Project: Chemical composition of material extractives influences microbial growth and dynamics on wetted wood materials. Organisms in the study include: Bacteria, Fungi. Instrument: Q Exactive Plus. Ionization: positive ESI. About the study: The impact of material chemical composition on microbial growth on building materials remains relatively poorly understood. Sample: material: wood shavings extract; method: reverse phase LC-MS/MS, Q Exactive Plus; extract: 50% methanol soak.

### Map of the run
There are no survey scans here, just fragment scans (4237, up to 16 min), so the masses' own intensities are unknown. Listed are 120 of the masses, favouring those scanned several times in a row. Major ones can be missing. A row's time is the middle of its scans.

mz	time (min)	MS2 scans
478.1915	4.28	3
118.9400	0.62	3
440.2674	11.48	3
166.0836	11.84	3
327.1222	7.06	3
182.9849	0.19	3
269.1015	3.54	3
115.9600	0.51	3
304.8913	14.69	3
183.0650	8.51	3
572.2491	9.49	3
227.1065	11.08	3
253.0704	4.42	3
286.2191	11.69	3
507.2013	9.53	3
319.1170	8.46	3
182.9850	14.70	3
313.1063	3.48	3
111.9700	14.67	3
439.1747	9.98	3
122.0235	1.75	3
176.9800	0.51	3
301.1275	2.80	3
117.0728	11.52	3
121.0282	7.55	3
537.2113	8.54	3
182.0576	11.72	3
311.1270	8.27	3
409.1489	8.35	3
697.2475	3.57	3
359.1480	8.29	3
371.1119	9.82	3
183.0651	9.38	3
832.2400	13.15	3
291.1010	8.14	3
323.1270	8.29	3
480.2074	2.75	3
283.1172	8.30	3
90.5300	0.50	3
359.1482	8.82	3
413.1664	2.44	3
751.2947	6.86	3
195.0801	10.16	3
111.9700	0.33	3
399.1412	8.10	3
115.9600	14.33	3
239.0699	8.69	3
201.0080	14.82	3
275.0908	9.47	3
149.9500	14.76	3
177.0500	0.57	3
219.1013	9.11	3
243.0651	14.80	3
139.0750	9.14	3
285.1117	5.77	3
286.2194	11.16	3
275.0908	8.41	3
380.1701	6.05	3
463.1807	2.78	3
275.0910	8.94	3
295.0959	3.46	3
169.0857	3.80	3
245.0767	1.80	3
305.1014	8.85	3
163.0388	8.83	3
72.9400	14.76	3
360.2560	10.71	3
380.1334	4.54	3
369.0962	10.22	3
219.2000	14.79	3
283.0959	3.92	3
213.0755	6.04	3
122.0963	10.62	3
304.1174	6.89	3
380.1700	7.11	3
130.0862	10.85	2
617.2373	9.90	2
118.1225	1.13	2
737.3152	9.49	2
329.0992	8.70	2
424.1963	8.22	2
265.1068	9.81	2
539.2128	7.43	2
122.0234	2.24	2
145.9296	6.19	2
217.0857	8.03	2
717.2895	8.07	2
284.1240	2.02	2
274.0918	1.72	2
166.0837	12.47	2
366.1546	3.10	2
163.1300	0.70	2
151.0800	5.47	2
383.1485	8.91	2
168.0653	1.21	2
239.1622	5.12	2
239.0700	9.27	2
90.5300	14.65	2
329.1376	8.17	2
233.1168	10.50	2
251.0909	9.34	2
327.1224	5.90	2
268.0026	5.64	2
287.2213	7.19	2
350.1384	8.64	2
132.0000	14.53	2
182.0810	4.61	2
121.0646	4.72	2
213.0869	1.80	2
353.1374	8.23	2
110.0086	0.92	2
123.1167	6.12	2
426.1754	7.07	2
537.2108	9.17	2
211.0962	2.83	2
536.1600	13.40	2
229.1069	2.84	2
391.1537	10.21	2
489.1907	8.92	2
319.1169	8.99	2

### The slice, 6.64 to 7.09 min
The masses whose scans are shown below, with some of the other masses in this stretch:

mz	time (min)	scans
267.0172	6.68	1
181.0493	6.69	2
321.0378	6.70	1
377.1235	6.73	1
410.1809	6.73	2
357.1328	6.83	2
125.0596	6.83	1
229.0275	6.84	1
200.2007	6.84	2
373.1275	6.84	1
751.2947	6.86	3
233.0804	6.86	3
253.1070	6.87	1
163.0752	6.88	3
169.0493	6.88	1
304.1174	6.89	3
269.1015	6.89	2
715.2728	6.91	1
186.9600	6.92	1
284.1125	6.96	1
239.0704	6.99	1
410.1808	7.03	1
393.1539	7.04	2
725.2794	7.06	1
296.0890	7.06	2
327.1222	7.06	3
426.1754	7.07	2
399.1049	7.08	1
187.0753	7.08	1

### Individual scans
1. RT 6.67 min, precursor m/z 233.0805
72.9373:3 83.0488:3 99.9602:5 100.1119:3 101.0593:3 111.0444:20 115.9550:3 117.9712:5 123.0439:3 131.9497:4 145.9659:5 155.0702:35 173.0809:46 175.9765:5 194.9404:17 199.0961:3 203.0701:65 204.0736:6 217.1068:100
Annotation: Tentative composition C11H14NaO4+. Another ion of the same compound would help confirm this.

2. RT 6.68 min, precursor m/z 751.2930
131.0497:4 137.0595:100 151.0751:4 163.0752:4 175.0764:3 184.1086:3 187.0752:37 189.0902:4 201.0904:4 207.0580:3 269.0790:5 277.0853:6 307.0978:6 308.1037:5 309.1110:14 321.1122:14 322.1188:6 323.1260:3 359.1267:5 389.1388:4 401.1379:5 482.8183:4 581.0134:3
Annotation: Tentative composition C40H47O14+.
Peak assignments: 401.1379: C25H21O5+; 389.1388: C24H21O5+; 359.1267: C23H19O4+; 321.1122: C20H17O4+; 309.1110: C19H17O4+; 307.0978: C19H15O4+; 277.0853: C18H13O3+; 269.0790: C16H13O4+; 189.0902: C12H13O2+; 187.0752: C12H11O2+; 163.0752: C10H11O2+; 137.0595: C8H9O2+

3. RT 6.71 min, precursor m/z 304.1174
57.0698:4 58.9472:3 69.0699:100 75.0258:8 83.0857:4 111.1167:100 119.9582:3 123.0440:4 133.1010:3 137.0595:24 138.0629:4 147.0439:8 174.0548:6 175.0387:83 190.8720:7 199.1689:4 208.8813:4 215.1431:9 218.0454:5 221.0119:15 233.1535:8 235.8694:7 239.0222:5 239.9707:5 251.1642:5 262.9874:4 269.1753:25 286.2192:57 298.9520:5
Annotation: Tentative composition C16H18NO5+. A better scan would help confirm this.
Peak assignments: 218.0454: C11H8NO4+ (C5H10O lost); 175.0387: C10H7O3+; 174.0548: C10H8NO2+; 147.0439: C9H7O2+; 137.0595: C8H9O2+; 69.0699: C5H9+; 57.0698: C4H9+

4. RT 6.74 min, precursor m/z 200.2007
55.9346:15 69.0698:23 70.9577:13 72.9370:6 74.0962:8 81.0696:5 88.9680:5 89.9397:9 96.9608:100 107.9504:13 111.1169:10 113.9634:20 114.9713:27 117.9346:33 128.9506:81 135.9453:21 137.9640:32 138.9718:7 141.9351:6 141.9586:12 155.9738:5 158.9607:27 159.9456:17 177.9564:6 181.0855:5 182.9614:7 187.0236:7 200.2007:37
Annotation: Tentative composition C12H26NO+. This spectrum alone may not be enough to confirm it. Much of the strong signal is not assigned to this ion.

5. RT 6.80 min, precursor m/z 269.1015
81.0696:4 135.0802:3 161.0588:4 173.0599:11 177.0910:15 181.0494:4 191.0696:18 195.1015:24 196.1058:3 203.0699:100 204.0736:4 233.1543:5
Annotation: Likely formula C13H16O6 ([M+H]+, ion C13H17O6+).
Peak assignments: 203.0699: C12H11O3+; 195.1015: C11H15O3+ (C2H2O3 lost); 191.0696: C11H11O3+ (C2H6O3 lost); 177.0910: C11H13O2+ (C2H4O4 lost); 173.0599: C11H9O2+; 81.0696: C6H9+

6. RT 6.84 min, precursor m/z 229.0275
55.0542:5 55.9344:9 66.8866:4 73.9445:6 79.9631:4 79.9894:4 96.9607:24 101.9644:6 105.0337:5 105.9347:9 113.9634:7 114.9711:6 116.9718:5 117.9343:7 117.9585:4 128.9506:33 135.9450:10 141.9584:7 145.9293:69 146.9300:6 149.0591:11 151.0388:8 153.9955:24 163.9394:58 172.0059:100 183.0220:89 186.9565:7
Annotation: Tentative composition C8H9N2O4S+. This spectrum alone may not be enough to confirm it.
Candidates for C8H8N2O4S [M+H]+, with the chance of each: CC(=O)c1nc(C(=O)NCC(=O)O)cs1 (in silico) (0.11); not listed (0.89)
Peak assignments: 183.0220: C7H7N2O2S+ (CH2O2 lost); 172.0059: C6H6NO3S+ (C2H3NO lost); 153.9955: C6H4NO2S+ (C2H5NO2 lost); 151.0388: C8H7O3+ (H2N2OS lost); 141.9584: C4NO3S+ (C4H9NO lost); 117.9585: C2NO3S+; 113.9634: C3NO2S+; 105.0337: C7H5O+; 101.9644: C2NO2S+; 55.0542: C4H7+

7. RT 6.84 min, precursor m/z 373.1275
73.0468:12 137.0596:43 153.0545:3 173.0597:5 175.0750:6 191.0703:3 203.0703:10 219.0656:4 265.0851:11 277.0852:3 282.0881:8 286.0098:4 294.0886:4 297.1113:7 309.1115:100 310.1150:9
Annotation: Likely formula C20H20O7 ([M+H]+, ion C20H21O7+).
Peak assignments: 309.1115: C19H17O4+ (CH2O2 + H2O lost); 297.1113: C18H17O4+ (C2H4O3 lost); 265.0851: C17H13O3+; 203.0703: C12H11O3+; 175.0750: C11H11O2+; 173.0597: C11H9O2+; 137.0596: C8H9O2+

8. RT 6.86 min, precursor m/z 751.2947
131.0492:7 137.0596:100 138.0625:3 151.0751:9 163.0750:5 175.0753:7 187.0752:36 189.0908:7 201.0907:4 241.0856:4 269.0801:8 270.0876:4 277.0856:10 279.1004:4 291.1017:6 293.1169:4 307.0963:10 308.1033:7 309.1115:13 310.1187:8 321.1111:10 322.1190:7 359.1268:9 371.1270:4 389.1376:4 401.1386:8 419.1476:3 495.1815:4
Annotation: Tentative composition C40H47O14+.
Peak assignments: 401.1386: C25H21O5+; 389.1376: C24H21O5+; 371.1270: C24H19O4+; 359.1268: C23H19O4+; 321.1111: C20H17O4+; 309.1115: C19H17O4+; 307.0963: C19H15O4+; 291.1017: C19H15O3+; 277.0856: C18H13O3+; 269.0801: C16H13O4+; 201.0907: C13H13O2+; 189.0908: C12H13O2+; 187.0752: C12H11O2+; 175.0753: C11H11O2+; 163.0750: C10H11O2+; 151.0751: C9H11O2+; 137.0596: C8H9O2+; 131.0492: C9H7O+

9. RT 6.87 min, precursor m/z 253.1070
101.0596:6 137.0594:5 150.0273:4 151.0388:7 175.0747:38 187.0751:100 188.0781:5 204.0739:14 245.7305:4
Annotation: Likely formula C13H16O5 ([M+H]+, ion C13H17O5+).
Peak assignments: 187.0751: C12H11O2+; 175.0747: C11H11O2+ (C2H6O3 lost); 151.0388: C8H7O3+; 137.0594: C8H9O2+; 101.0596: C5H9O2+

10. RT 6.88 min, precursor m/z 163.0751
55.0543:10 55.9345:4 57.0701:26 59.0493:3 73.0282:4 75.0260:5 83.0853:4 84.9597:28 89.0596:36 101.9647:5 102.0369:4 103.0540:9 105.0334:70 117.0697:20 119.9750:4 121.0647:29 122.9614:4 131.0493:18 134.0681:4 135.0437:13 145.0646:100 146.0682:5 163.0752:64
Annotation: The ion is C10H11O2+.
Peak assignments: 163.0752: C10H11O2+ (precursor); 145.0646: C10H9O+ (H2O lost); 135.0437: C8H7O2+ (C2H4 lost); 131.0493: C9H7O+ (CH4O lost); 121.0647: C8H9O+ (C2H2O lost); 117.0697: C9H9+ (CH2O2 lost); 105.0334: C7H5O+ (C3H6O lost); 103.0540: C8H7+ (C2H4O2 lost); 55.0543: C4H7+

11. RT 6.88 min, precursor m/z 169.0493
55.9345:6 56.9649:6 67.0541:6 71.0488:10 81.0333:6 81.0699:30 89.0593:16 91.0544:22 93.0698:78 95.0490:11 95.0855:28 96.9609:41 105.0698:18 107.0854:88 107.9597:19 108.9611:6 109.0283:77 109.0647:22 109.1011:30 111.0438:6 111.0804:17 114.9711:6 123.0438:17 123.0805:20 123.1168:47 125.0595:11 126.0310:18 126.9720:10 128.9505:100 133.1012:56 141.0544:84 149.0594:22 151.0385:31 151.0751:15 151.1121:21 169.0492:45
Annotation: Likely formula C8H8O4 ([M+H]+, ion C8H9O4+). Much of the strong signal is not assigned to this ion.

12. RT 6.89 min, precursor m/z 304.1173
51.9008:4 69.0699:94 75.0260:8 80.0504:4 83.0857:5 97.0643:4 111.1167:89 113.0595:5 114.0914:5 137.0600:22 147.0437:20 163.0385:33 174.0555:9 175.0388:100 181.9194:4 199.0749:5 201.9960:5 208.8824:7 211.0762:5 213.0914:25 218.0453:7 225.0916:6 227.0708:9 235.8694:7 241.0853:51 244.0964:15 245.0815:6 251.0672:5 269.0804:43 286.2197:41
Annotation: Tentative composition C16H18NO5+.
Peak assignments: 269.0804: C16H13O4+ (H2O + NH3 lost); 245.0815: C14H13O4+ (C2H5NO lost); 244.0964: C14H14NO3+ (C2H4O2 lost); 241.0853: C15H13O3+ (CH5NO2 lost); 227.0708: C14H11O3+ (C2H7NO2 lost); 225.0916: C15H13O2+ (CH5NO3 lost); 218.0453: C11H8NO4+ (C5H10O lost); 213.0914: C14H13O2+ (C2H5NO3 lost); 211.0762: C14H11O2+ (C2H7NO3 lost); 199.0749: C13H11O2+; 175.0388: C10H7O3+; 174.0555: C10H8NO2+; 163.0385: C9H7O3+; 147.0437: C9H7O2+; 137.0600: C8H9O2+; 114.0914: C6H12NO+; 113.0595: C6H9O2+; 97.0643: C6H9O+; 83.0857: C6H11+; 80.0504: C5H6N+; 69.0699: C5H9+

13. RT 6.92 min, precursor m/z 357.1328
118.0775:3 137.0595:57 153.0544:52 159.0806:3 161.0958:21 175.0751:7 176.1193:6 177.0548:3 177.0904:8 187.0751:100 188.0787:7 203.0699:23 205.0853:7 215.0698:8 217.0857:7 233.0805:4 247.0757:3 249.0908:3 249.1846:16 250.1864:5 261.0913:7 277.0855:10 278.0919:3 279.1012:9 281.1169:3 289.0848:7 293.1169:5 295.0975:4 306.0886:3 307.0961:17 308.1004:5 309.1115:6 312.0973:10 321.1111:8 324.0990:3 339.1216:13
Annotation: The ion is C20H21O6+.
Peak assignments: 339.1216: C20H19O5+ (H2O lost); 321.1111: C20H17O4+ (2 H2O lost); 309.1115: C19H17O4+ (CH4O2 lost); 307.0961: C19H15O4+; 293.1169: C19H17O3+ (CH2O2 + H2O lost); 289.0848: C19H13O3+; 279.1012: C18H15O3+ (C2H6O3 lost); 277.0855: C18H13O3+; 261.0913: C18H13O2+; 217.0857: C13H13O3+; 215.0698: C13H11O3+; 205.0853: C12H13O3+; 203.0699: C12H11O3+; 187.0751: C12H11O2+; 177.0904: C11H13O2+; 175.0751: C11H11O2+; 161.0958: C11H13O+; 153.0544: C8H9O3+; 137.0595: C8H9O2+

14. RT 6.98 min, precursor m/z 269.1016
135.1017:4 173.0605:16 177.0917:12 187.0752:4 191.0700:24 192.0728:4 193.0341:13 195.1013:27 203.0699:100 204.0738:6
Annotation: Likely formula C13H16O6 ([M+H]+, ion C13H17O6+).
Peak assignments: 203.0699: C12H11O3+; 195.1013: C11H15O3+ (C2H2O3 lost); 191.0700: C11H11O3+ (C2H6O3 lost); 177.0917: C11H13O2+ (C2H4O4 lost); 173.0605: C11H9O2+

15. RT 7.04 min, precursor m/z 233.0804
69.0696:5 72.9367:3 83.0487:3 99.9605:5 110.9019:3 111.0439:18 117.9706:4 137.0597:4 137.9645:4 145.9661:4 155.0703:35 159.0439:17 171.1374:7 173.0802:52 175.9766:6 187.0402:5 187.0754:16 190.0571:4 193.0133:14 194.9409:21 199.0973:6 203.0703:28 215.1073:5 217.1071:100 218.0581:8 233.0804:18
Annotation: Tentative composition C11H14NaO4+. Another ion of the same compound would help confirm this.

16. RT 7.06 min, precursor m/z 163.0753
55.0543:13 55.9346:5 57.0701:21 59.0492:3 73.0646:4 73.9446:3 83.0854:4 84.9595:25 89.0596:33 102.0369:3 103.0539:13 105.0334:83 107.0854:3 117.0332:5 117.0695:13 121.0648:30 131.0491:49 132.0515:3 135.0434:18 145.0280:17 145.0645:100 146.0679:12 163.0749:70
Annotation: The ion is C10H11O2+.
Peak assignments: 163.0749: C10H11O2+ (precursor); 145.0645: C10H9O+ (H2O lost); 135.0434: C8H7O2+ (C2H4 lost); 131.0491: C9H7O+ (CH4O lost); 121.0648: C8H9O+ (C2H2O lost); 117.0695: C9H9+ (CH2O2 lost); 117.0332: C8H5O+ (C2H6O lost); 105.0334: C7H5O+ (C3H6O lost); 103.0539: C8H7+ (C2H4O2 lost); 55.0543: C4H7+

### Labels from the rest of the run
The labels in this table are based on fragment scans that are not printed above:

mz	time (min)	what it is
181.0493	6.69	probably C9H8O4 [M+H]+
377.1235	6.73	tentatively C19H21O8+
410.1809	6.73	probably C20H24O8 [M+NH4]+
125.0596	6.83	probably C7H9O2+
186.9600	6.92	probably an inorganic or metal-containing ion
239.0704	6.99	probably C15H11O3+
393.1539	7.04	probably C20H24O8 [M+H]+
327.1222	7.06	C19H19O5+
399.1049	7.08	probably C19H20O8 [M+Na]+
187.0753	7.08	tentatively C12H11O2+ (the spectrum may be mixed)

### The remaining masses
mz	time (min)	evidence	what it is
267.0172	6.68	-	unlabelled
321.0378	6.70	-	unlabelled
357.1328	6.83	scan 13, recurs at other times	C20H21O6+ (perhaps background, or a peak's tail)
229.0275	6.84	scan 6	tentatively C8H9N2O4S+
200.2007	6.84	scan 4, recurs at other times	tentatively C12H26NO+ (the spectrum may be mixed) (perhaps background, or a peak's tail)
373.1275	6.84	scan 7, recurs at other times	probably C20H20O7 [M+H]+ (perhaps background, or a peak's tail)
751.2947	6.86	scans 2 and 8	tentatively C40H47O14+
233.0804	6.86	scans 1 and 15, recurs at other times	tentatively C11H14NaO4+ (perhaps background, or a peak's tail)
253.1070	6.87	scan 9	probably C13H16O5 [M+H]+
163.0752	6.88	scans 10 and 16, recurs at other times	C10H11O2+ (perhaps background, or a peak's tail)
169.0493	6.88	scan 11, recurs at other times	probably C8H8O4 [M+H]+ (the spectrum may be mixed) (perhaps background, or a peak's tail)
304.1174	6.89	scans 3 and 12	tentatively C16H18NO5+
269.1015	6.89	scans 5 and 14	probably C13H16O6 [M+H]+
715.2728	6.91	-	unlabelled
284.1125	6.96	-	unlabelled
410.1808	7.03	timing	probably [M+NH4]+ of the molecule that gives 393.1539 (C20H24O8)
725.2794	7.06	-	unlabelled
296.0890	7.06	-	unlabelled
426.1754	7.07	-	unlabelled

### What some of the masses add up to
- At 7.04 min, 2 masses probably come from one molecule, C20H24O8: 393.1539 [M+H]+ and 410.1808 [M+NH4]+.